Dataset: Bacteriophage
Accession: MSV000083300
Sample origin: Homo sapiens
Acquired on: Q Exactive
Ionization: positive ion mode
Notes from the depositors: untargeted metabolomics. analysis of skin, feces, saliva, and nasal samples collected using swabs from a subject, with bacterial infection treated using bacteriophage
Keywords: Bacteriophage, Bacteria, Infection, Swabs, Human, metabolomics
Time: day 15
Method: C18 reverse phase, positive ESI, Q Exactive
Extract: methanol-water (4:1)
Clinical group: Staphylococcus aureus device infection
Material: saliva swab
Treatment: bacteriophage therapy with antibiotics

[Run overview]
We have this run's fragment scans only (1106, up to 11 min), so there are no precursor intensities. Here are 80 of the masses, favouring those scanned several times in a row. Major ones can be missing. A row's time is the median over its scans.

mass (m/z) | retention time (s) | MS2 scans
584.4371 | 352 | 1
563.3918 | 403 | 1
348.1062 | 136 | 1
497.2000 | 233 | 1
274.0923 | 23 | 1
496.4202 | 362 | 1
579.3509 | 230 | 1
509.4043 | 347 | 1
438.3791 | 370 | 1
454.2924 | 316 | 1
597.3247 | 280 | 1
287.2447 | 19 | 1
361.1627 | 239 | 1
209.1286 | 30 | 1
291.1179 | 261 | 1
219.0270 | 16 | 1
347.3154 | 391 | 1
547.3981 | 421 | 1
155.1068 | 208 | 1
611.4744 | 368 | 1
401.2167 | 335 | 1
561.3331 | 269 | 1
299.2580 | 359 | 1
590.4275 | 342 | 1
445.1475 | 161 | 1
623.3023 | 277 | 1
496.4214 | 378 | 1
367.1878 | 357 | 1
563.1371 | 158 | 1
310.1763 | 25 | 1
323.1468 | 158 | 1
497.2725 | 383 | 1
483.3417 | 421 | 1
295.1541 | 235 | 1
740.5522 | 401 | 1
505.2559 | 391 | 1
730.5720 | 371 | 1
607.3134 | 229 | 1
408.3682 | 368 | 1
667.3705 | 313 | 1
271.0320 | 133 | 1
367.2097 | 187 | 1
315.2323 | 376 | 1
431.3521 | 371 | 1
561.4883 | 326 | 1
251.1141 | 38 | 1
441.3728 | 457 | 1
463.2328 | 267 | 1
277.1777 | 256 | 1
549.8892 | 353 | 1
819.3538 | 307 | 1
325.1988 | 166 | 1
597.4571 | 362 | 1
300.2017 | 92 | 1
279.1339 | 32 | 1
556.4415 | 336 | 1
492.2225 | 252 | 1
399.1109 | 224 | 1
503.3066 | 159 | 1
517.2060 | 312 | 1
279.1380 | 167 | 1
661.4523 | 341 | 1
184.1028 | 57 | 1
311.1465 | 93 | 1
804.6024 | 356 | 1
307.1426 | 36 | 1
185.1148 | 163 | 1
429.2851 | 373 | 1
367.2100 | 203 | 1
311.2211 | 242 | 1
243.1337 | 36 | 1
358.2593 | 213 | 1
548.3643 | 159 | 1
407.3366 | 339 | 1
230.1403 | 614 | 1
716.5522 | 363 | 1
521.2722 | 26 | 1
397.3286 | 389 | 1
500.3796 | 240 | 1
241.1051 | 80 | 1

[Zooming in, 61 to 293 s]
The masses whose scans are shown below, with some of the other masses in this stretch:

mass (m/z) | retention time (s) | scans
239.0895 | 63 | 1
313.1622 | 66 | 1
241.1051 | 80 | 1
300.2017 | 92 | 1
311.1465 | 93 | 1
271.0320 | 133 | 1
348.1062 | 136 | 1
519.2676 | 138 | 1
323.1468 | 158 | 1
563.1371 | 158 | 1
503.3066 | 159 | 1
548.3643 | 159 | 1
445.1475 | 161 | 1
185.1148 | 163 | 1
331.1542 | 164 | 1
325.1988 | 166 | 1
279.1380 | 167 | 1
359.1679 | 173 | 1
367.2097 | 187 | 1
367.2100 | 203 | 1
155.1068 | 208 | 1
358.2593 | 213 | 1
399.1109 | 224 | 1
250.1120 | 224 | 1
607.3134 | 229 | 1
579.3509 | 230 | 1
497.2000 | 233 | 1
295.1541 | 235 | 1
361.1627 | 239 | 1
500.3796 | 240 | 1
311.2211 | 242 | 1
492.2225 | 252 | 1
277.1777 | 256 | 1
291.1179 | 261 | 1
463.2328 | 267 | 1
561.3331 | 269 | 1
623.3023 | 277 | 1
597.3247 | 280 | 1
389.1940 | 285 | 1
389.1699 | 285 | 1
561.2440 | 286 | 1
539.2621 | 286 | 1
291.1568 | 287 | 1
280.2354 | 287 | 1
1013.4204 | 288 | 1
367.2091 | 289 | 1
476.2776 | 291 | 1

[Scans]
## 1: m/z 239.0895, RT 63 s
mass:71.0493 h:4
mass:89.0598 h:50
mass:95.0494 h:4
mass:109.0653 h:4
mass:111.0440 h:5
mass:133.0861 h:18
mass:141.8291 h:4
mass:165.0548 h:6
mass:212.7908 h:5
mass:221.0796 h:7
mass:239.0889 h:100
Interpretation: Likely formula C10H16O5 ([M+Na]+, ion C10H16NaO5+). This scan alone may not settle the call.
Peaks: 71.0493 C4H7O+ | 89.0598 C4H9O2+ | 95.0494 C6H7O+ | 109.0653 C7H9O+ | 111.0440 C6H7O2+ | 133.0861 C6H13O3+ | 165.0548 C9H9O3+ | 239.0889 C10H16NaO5+ (precursor)

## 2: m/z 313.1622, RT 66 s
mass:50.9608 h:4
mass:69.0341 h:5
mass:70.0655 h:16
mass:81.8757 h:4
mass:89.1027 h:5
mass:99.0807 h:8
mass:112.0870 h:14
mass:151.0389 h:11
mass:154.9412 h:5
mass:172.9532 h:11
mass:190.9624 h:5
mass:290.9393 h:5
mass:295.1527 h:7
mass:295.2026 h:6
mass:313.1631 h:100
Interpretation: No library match. Formula: undetermined. Neutral losses: H2O to 295.1527. Fragments with one fitting formula: 112.0870 C5H10N3+, 99.0807 C6H11O+, 70.0655 C4H8N+, 69.0341 C4H5O+. Often a marker: 70.0655 (proline immonium); isomers are possible.

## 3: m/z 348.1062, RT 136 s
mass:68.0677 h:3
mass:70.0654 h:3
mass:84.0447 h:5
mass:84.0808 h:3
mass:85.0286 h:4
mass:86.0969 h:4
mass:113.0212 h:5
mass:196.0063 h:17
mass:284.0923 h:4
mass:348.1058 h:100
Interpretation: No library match. Formula: undetermined. Fragments with one fitting formula: 86.0969 C5H12N+, 85.0286 C4H5O2+, 84.0808 C5H10N+, 84.0447 C4H6NO+, 70.0654 C4H8N+. Often a marker: 86.0969 (leucine or isoleucine immonium), 84.0808 (lysine or pipecolate immonium), 84.0447 (glutamate or glutamine fragment); isomers are possible.

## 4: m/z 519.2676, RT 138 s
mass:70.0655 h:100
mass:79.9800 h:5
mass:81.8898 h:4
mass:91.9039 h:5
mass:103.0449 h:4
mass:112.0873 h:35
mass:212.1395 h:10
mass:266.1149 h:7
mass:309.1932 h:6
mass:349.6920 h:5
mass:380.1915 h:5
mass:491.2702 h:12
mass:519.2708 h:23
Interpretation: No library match. Formula: undetermined. Fragments with one fitting formula: 112.0873 C5H10N3+, 70.0655 C4H8N+. Often a marker: 70.0655 (proline immonium); isomers are possible.

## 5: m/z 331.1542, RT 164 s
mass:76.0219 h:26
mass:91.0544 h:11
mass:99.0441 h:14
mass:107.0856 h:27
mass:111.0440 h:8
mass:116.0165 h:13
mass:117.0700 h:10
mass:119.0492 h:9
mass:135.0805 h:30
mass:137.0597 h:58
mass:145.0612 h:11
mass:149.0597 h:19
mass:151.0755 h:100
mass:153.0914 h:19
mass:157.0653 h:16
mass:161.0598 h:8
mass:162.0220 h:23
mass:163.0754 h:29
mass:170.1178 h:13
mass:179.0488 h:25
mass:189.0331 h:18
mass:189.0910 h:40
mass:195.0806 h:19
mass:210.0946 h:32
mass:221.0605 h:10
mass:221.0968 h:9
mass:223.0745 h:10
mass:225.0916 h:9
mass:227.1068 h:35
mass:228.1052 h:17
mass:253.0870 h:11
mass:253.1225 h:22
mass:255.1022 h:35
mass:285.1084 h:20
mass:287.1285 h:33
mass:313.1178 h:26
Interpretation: Likely formula C19H22O5 ([M+H]+, ion C19H23O5+).
Peaks: 91.0544 C7H7+ | 99.0441 C5H7O2+ | 107.0856 C8H11+ | 111.0440 C6H7O2+ | 117.0700 C9H9+ | 119.0492 C8H7O+ | 135.0805 C9H11O+ | 137.0597 C8H9O2+ | 149.0597 C9H9O2+ | 151.0755 C9H11O2+ | 153.0914 C9H13O2+ | 157.0653 C11H9O+ | 161.0598 C10H9O2+ | 163.0754 C10H11O2+ | 179.0488 C13H7O+ | 189.0910 C12H13O2+ | 195.0806 C14H11O+ | 221.0968 C16H13O+ | 225.0916 C15H13O2+ | 227.1068 C15H15O2+ | 253.0870 C16H13O3+ | 253.1225 C17H17O2+ (C2H6O3 lost) | 255.1022 C16H15O3+ (C3H8O2 lost) | 287.1285 C17H19O4+ (C2H4O lost)

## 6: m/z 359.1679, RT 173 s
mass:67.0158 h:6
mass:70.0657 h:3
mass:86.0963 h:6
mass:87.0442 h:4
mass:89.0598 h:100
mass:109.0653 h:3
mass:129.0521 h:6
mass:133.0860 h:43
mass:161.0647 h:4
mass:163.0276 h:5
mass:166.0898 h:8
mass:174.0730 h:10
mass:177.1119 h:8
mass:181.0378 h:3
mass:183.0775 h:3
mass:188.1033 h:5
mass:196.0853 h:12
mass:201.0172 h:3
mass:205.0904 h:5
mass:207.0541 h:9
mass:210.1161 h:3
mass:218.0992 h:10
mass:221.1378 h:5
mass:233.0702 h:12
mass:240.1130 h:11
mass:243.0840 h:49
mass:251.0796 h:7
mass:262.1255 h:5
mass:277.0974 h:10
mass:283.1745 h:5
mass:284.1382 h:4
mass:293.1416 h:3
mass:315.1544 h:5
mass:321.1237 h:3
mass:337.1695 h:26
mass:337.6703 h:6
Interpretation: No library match. Formula candidates: C15H28NaO8+ 0.14. Fragments with one fitting formula: 133.0860 C6H13O3+, 89.0598 C4H9O2+, 86.0963 C5H12N+. Often a marker: 133.0860 (polyethylene glycol unit), 89.0598 (polyethylene glycol unit); isomers are possible.

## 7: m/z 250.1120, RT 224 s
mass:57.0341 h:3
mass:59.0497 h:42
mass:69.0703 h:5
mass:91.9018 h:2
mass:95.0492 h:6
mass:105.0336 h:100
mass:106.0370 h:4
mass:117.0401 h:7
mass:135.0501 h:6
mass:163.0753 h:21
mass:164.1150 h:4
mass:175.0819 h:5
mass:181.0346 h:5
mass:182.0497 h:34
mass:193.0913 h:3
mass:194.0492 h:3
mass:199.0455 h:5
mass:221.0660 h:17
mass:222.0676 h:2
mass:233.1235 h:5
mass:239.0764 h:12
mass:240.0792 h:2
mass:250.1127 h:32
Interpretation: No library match. Formula: undetermined. Neutral losses: C5H8 to 182.0497. Fragments with one fitting formula: 59.0497 C3H7O+.

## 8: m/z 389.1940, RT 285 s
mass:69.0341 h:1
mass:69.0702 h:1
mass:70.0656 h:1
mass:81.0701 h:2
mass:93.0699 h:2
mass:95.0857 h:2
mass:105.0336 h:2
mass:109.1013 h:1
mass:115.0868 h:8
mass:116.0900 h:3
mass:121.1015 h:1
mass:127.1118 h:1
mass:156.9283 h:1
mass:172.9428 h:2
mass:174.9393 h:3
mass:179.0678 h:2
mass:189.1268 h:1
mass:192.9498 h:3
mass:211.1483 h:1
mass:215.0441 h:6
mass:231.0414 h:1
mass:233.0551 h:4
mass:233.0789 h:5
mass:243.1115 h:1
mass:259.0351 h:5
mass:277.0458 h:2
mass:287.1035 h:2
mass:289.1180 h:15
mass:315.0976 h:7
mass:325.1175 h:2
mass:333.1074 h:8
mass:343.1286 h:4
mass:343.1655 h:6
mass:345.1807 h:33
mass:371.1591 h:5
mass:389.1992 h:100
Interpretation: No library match. Formula: undetermined. Fragments with one fitting formula: 115.0868 C5H11N2O+, 95.0857 C7H11+, 93.0699 C7H9+, 81.0701 C6H9+.

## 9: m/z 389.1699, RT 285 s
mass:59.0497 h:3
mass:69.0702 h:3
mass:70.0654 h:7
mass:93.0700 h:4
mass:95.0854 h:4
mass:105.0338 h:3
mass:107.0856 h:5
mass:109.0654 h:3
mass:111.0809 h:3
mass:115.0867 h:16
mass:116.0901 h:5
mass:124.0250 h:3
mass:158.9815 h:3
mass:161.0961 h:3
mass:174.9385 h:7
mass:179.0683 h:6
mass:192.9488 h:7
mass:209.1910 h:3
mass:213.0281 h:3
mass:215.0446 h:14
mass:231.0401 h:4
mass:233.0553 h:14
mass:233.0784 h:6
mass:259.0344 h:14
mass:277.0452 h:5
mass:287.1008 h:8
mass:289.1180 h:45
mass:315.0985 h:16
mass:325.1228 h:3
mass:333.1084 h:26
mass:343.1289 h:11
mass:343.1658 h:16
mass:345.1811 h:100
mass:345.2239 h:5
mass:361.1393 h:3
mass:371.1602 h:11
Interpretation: Best ion formula, uncertain: C16H31NaO7P+. This scan alone may not settle the call.
Peaks: 93.0700 C7H9+ | 95.0854 C7H11+ | 107.0856 C8H11+ | 179.0683 C8H12NaO3+ | 215.0446 C7H13NaO4P+ | 231.0401 C7H13NaO5P+ | 233.0553 C7H15NaO5P+ | 233.0784 C6H18O7P+ | 259.0344 C8H13NaO6P+ | 277.0452 C8H15NaO7P+ | 289.1180 C11H23NaO5P+ | 333.1084 C12H23NaO7P+ (C4H8 lost) | 343.1289 C14H25NaO6P+ (C2H6O lost) | 343.1658 C15H29NaO5P+ (CH2O2 lost) | 345.1811 C15H31NaO5P+ (CO2 lost) | 371.1602 C16H29NaO6P+ (H2O lost)

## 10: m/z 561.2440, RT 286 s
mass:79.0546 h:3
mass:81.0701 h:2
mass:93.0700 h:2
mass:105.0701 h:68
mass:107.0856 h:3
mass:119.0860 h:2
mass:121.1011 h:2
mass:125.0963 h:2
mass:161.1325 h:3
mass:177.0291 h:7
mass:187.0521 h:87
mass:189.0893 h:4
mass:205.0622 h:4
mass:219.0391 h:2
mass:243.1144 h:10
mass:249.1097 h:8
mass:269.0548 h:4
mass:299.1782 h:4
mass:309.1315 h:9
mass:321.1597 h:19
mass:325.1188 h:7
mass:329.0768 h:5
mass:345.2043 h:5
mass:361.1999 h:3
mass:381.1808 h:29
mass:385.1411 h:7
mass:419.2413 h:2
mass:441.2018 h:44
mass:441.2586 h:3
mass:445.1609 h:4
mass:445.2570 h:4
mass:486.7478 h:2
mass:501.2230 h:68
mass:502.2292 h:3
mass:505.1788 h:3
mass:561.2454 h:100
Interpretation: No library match. Formula: undetermined. Neutral losses: C2H4O2 to 501.2230, C6H12O6 to 381.1808. Fragments with one fitting formula: 105.0701 C8H9+.

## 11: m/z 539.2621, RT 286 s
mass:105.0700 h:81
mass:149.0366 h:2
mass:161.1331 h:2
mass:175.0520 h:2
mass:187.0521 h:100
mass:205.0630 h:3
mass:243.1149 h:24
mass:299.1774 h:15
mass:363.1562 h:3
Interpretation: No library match. Formula candidates: C24H44O11P+ 0.42; C29H40NaO8+ 0.16. Fragments with one fitting formula: 105.0700 C8H9+.

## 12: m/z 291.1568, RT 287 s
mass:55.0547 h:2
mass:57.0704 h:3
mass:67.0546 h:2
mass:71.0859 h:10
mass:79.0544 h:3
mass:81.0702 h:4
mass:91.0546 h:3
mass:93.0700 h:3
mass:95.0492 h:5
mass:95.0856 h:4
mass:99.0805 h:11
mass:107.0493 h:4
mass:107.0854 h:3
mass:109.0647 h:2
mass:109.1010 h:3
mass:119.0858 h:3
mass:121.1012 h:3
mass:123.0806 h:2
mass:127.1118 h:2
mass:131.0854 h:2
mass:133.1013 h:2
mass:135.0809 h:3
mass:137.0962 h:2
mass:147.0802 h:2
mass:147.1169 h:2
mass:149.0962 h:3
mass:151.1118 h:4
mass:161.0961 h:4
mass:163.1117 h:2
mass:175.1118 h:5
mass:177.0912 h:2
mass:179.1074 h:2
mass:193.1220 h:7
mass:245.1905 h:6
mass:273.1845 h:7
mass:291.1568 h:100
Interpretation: Likely formula C15H24O4 ([M+Na]+, ion C15H24NaO4+).
Peaks: 55.0547 C4H7+ | 57.0704 C4H9+ | 67.0546 C5H7+ | 71.0859 C5H11+ | 79.0544 C6H7+ | 81.0702 C6H9+ | 91.0546 C7H7+ | 93.0700 C7H9+ | 95.0492 C6H7O+ | 95.0856 C7H11+ | 99.0805 C6H11O+ | 107.0493 C7H7O+ | 107.0854 C8H11+ | 109.0647 C7H9O+ | 109.1010 C8H13+ | 119.0858 C9H11+ | 121.1012 C9H13+ | 123.0806 C8H11O+ | 127.1118 C8H15O+ | 131.0854 C10H11+ | 133.1013 C10H13+ | 135.0809 C9H11O+ | 137.0962 C9H13O+ | 147.0802 C10H11O+ | 147.1169 C11H15+ | 149.0962 C10H13O+ | 151.1118 C10H15O+ | 161.0961 C11H13O+ | 163.1117 C11H15O+ | 175.1118 C12H15O+ | 177.0912 C11H13O2+ | 179.1074 C11H15O2+ | 193.1220 C12H17O2+ (C3H7NaO2 lost) | 291.1568 C15H24NaO4+ (precursor)

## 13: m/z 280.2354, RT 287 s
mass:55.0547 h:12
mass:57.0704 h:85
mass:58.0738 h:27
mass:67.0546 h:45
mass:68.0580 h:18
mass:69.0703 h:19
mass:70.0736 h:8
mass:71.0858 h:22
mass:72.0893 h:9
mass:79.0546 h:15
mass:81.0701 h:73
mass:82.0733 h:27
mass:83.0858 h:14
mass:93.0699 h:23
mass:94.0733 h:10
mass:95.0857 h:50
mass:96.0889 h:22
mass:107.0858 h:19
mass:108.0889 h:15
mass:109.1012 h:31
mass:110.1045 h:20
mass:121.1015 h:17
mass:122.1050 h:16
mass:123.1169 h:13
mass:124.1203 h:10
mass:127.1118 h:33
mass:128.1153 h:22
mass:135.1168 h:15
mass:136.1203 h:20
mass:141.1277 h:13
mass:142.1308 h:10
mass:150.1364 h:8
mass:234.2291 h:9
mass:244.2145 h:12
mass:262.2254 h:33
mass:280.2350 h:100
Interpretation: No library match. Formula: undetermined. Neutral losses: H2O to 262.2254, 2 H2O to 244.2145, CH2O2 to 234.2291. Fragments with one fitting formula: 141.1277 C9H17O+, 127.1118 C8H15O+, 83.0858 C6H11+, 79.0546 C6H7+, 71.0858 C5H11+, 69.0703 C5H9+, 67.0546 C5H7+, 57.0704 C4H9+, 55.0547 C4H7+.

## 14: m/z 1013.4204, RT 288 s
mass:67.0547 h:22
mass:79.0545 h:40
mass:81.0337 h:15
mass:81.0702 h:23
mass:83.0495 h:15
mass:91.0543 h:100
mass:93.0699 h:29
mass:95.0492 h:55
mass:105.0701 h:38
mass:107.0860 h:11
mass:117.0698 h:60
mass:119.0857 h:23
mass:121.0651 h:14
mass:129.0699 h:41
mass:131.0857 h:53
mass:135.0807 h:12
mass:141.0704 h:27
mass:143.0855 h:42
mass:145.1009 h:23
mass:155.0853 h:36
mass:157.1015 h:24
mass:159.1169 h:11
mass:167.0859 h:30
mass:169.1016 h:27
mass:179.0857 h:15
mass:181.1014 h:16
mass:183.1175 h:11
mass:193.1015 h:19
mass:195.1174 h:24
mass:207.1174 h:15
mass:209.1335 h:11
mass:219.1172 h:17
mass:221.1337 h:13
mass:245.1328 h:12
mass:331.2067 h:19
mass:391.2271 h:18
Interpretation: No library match. Formula: undetermined. Fragments with one fitting formula: 169.1016 C13H13+, 159.1169 C12H15+, 157.1015 C12H13+, 155.0853 C12H11+, 145.1009 C11H13+, 143.0855 C11H11+, 141.0704 C11H9+, 135.0807 C9H11O+, 131.0857 C10H11+, 129.0699 C10H9+, 121.0651 C8H9O+, 119.0857 C9H11+, 117.0698 C9H9+, 107.0860 C8H11+, 105.0701 C8H9+, 95.0492 C6H7O+, 93.0699 C7H9+, 91.0543 C7H7+, 83.0495 C5H7O+, 81.0702 C6H9+, 81.0337 C5H5O+, 79.0545 C6H7+, 67.0547 C5H7+. Often a marker: 91.0543 (benzyl or tropylium); isomers are possible.

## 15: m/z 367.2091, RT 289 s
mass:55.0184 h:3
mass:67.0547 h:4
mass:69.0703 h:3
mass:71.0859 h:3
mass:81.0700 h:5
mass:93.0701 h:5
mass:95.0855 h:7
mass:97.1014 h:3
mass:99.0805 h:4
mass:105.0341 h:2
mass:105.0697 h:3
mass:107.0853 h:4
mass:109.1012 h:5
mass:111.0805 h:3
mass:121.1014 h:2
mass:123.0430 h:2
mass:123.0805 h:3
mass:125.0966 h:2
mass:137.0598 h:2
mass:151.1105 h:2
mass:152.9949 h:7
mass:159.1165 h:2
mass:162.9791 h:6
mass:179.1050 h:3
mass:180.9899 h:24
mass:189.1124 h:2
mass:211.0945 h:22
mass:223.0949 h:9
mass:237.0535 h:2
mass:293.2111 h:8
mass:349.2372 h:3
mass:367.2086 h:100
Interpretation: Likely formula C18H32O6 ([M+Na]+, ion C18H32NaO6+).
Peaks: 55.0184 C3H3O+ | 67.0547 C5H7+ | 69.0703 C5H9+ | 71.0859 C5H11+ | 81.0700 C6H9+ | 93.0701 C7H9+ | 95.0855 C7H11+ | 97.1014 C7H13+ | 99.0805 C6H11O+ | 105.0341 C7H5O+ | 105.0697 C8H9+ | 107.0853 C8H11+ | 109.1012 C8H13+ | 111.0805 C7H11O+ | 121.1014 C9H13+ | 123.0805 C8H11O+ | 125.0966 C8H13O+ | 137.0598 C8H9O2+ | 159.1165 C12H15+ | 179.1050 C9H16NaO2+ | 189.1124 C9H17O4+ | 211.0945 C9H16NaO4+ | 223.0949 C10H16NaO4+ | 293.2111 C18H29O3+ | 367.2086 C18H32NaO6+ (precursor)

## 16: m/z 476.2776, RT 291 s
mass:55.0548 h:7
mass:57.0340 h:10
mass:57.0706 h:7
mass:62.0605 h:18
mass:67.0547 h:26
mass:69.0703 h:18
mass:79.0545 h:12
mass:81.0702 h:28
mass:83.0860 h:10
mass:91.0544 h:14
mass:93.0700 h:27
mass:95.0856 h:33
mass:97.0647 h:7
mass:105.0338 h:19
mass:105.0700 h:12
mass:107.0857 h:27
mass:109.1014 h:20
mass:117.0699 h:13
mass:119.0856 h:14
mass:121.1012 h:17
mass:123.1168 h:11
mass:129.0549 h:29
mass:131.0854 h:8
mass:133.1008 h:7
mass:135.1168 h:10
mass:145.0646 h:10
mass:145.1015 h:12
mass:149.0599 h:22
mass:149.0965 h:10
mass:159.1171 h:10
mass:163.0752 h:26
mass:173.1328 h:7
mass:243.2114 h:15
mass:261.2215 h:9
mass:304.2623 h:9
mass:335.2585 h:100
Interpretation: Fragments are those of a lysophosphatidylethanolamine. Mass fits LPE 18:3, C23H42NO7P, as [M+H]+.
Peaks: 55.0548 C4H7+ | 57.0340 C3H5O+ | 57.0706 C4H9+ | 62.0605 C2H8NO+ | 67.0547 C5H7+ | 69.0703 C5H9+ | 79.0545 C6H7+ | 81.0702 C6H9+ | 83.0860 C6H11+ | 91.0544 C7H7+ | 93.0700 C7H9+ | 95.0856 C7H11+ | 97.0647 C6H9O+ | 105.0338 C7H5O+ | 105.0700 C8H9+ | 107.0857 C8H11+ | 109.1014 C8H13+ | 117.0699 C9H9+ | 119.0856 C9H11+ | 121.1012 C9H13+ | 123.1168 C9H15+ | 129.0549 C6H9O3+ | 131.0854 C10H11+ | 133.1008 C10H13+ | 135.1168 C10H15+ | 145.0646 C10H9O+ | 145.1015 C11H13+ | 149.0599 C9H9O2+ | 149.0965 C10H13O+ | 159.1171 C12H15+ | 163.0752 C10H11O2+ | 173.1328 C13H17+ | 243.2114 C18H27+ | 261.2215 C18H29O+ | 335.2585 C21H35O3+

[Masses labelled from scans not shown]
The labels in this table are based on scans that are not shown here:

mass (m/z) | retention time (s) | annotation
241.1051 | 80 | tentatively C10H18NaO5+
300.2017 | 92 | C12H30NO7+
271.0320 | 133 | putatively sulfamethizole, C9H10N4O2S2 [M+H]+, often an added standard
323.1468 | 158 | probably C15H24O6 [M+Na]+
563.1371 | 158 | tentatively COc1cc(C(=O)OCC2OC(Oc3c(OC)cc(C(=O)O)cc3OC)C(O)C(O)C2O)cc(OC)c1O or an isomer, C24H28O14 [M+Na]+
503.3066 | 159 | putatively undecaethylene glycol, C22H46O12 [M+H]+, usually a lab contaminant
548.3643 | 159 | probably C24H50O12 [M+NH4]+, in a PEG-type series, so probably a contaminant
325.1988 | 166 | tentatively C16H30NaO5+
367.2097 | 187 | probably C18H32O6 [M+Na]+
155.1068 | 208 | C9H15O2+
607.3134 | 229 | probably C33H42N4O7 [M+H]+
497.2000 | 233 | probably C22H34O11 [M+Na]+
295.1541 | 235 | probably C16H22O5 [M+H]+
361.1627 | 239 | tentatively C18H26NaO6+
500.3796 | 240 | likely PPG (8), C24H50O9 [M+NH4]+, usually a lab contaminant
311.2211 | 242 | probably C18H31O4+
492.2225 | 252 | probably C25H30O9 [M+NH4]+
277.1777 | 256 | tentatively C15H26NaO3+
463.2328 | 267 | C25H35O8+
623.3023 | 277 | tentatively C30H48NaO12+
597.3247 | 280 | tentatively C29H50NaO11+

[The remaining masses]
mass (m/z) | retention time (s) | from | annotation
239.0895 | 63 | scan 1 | probably C10H16O5 [M+Na]+
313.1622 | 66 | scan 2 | unknown
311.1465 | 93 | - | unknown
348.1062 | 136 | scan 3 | unknown
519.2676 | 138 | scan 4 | unknown
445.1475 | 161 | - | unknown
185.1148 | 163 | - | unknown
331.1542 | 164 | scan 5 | probably C19H22O5 [M+H]+
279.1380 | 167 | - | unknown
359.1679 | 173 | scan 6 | unknown
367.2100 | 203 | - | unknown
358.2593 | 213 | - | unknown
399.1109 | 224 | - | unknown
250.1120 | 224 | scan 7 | unknown
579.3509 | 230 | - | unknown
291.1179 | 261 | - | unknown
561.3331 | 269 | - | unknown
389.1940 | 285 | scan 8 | unknown
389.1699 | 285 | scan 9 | tentatively C16H31NaO7P+
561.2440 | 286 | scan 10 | unknown
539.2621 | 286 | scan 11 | unknown
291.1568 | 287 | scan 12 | probably C15H24O4 [M+Na]+
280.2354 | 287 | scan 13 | unknown
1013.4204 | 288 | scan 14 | unknown
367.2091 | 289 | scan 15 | probably C18H32O6 [M+Na]+
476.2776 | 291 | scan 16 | LPE 18:3, C23H42NO7P [M+H]+